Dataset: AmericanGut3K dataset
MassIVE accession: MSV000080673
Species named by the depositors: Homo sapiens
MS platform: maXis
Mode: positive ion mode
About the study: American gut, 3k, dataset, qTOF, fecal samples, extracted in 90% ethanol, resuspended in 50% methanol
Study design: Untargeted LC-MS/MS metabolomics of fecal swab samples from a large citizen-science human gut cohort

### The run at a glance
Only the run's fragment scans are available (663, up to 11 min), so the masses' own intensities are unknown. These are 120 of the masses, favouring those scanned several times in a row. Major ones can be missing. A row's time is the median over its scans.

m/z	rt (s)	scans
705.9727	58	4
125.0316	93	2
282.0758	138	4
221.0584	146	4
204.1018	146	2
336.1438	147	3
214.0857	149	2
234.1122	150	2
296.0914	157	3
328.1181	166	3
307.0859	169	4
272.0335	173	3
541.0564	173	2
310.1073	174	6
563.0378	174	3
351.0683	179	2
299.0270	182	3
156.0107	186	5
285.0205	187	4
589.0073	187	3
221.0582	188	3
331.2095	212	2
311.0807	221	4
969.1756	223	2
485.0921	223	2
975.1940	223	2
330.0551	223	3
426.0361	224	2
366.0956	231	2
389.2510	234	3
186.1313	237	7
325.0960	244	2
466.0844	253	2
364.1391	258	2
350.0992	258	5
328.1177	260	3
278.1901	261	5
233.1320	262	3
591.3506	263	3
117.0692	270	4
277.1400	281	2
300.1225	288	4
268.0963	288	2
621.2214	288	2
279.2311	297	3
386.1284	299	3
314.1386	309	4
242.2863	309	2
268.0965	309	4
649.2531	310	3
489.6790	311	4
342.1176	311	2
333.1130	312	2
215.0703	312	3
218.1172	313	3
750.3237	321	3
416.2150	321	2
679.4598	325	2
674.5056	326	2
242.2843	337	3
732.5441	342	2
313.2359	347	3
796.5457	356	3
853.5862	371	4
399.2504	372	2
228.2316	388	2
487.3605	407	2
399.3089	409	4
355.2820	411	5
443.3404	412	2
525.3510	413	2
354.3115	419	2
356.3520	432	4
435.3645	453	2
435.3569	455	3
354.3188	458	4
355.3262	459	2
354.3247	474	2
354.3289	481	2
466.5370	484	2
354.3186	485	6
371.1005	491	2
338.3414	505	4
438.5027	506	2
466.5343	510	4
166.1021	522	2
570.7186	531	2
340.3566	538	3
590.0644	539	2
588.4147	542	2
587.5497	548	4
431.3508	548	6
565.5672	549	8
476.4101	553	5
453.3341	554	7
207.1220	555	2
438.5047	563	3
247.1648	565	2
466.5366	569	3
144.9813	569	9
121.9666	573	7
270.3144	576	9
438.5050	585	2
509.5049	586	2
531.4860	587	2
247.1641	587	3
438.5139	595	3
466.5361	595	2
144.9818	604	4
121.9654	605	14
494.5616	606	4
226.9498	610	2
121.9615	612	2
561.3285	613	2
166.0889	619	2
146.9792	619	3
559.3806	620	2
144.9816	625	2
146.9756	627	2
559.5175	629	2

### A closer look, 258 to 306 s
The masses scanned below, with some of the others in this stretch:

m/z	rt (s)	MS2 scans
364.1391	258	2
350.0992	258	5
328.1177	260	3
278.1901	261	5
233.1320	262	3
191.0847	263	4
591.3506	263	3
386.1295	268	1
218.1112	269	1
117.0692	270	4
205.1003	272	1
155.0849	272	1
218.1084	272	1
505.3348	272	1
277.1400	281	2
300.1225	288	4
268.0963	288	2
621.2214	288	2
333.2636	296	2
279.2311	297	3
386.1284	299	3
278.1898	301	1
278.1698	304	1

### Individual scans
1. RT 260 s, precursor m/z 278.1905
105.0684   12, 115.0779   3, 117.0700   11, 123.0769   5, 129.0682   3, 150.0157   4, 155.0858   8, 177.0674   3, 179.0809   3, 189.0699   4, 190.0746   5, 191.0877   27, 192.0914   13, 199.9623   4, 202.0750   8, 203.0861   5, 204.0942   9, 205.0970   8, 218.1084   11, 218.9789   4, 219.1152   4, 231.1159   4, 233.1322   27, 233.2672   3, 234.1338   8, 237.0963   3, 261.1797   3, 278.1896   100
Losses from the precursor: C2H7N to 233.1322. Ion formula C20H24N+; adduct and structure open.

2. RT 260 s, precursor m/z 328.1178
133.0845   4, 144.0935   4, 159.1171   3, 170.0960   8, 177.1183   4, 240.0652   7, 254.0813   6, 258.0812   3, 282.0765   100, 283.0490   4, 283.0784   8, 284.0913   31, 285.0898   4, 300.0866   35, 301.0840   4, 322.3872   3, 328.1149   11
Losses from the precursor: C2H4 to 300.0866, C2H6O to 282.0765. Likely formula C18H17NO5 ([M+H]+, ion C18H18NO5+). Estimated probability 0.70.

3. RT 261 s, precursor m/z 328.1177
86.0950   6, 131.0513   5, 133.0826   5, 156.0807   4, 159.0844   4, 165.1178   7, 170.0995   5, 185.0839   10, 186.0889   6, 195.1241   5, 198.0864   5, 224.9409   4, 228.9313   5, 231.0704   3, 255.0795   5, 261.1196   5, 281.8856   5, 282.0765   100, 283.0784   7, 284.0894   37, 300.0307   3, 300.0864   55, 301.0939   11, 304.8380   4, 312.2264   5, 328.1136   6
Losses from the precursor: C2H4 to 300.0864, C2H6O to 282.0765. Tentative composition C18H18NO5+. A better scan would help confirm this. Estimated probability 0.75.

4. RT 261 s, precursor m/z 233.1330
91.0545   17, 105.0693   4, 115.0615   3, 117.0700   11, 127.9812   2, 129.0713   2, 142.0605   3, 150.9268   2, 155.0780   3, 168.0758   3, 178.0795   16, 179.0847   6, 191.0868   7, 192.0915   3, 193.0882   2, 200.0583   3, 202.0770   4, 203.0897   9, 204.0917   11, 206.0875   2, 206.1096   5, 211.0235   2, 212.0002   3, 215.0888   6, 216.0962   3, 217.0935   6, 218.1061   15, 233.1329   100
Losses from the precursor: C3H6 to 191.0868. Fragments: 117.0700 C9H9+, 105.0693 C8H9+, 91.0545 C7H7+. Tentative composition C18H17+.

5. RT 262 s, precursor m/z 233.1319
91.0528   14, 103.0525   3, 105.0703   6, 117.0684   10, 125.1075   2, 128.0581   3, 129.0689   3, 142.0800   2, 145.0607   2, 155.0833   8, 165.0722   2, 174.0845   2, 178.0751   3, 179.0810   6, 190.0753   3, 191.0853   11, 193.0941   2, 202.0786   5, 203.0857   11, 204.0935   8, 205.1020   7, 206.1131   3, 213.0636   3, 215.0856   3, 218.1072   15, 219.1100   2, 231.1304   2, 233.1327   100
Losses from the precursor: C3H6 to 191.0853. Ion formula C18H17+; adduct and structure open. A better scan would help confirm this.

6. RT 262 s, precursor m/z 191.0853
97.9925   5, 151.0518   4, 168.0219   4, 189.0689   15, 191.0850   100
Tentative composition C15H11+.

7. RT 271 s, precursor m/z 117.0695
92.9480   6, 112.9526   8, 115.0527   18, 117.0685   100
Tentative composition C9H9+. A better scan would help confirm this.

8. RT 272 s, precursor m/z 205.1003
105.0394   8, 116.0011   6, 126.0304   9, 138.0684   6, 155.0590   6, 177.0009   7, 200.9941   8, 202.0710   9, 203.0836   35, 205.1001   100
Tentative composition C16H13+. A better scan would help confirm this.

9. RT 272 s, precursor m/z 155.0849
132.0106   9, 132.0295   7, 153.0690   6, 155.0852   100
Tentative composition C12H11+.

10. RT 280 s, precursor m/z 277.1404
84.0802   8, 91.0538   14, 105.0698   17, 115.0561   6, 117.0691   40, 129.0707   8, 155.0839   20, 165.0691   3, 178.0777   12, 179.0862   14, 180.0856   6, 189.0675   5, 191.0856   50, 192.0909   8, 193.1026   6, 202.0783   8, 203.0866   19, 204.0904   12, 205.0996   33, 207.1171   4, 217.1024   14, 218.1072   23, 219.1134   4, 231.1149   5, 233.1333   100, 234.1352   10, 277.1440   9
Tentative composition C14H22NaO4+. Another ion of the same compound would help confirm this. Much of the strong signal is not assigned to this ion.

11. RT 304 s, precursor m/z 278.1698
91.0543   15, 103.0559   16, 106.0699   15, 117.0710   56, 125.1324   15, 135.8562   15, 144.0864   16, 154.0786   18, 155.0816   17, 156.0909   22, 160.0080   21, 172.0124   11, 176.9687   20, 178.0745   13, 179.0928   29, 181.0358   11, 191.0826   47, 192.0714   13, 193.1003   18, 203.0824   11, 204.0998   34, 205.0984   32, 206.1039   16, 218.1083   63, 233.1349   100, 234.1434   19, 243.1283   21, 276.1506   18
Low-mass fragments fit 125.1324 C9H17+, 91.0543 C7H7+. No formula scored well. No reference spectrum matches.

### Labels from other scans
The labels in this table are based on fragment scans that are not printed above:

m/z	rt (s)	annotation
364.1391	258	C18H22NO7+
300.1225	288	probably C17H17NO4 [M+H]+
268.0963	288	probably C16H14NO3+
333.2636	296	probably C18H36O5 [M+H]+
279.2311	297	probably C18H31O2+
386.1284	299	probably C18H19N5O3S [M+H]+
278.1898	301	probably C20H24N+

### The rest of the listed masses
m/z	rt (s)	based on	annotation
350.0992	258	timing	probably [M+Na]+ of the molecule that gives 328.1177 (C18H17NO5)
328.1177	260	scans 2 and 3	probably C18H17NO5 [M+H]+
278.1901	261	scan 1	probably C20H24N+
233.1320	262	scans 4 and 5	tentatively C18H17+
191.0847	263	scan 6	tentatively C15H11+
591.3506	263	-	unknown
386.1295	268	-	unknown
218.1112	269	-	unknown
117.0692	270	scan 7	tentatively C9H9+
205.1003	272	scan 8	tentatively C16H13+
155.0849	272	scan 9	tentatively C12H11+
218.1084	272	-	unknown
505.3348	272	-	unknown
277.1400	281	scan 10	tentatively C14H22NaO4+ (the spectrum may be mixed)
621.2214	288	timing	probably [2M+Na]+ of the molecule that gives 300.1225 (C17H17NO4)
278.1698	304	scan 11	unknown

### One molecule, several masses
- At 260 s, 2 masses probably come from one molecule, C18H17NO5: 328.1177 [M+H]+ and 350.0992 [M+Na]+.
- At 288 s, 2 masses probably come from one molecule, C17H17NO4: 300.1225 [M+H]+ and 621.2214 [2M+Na]+.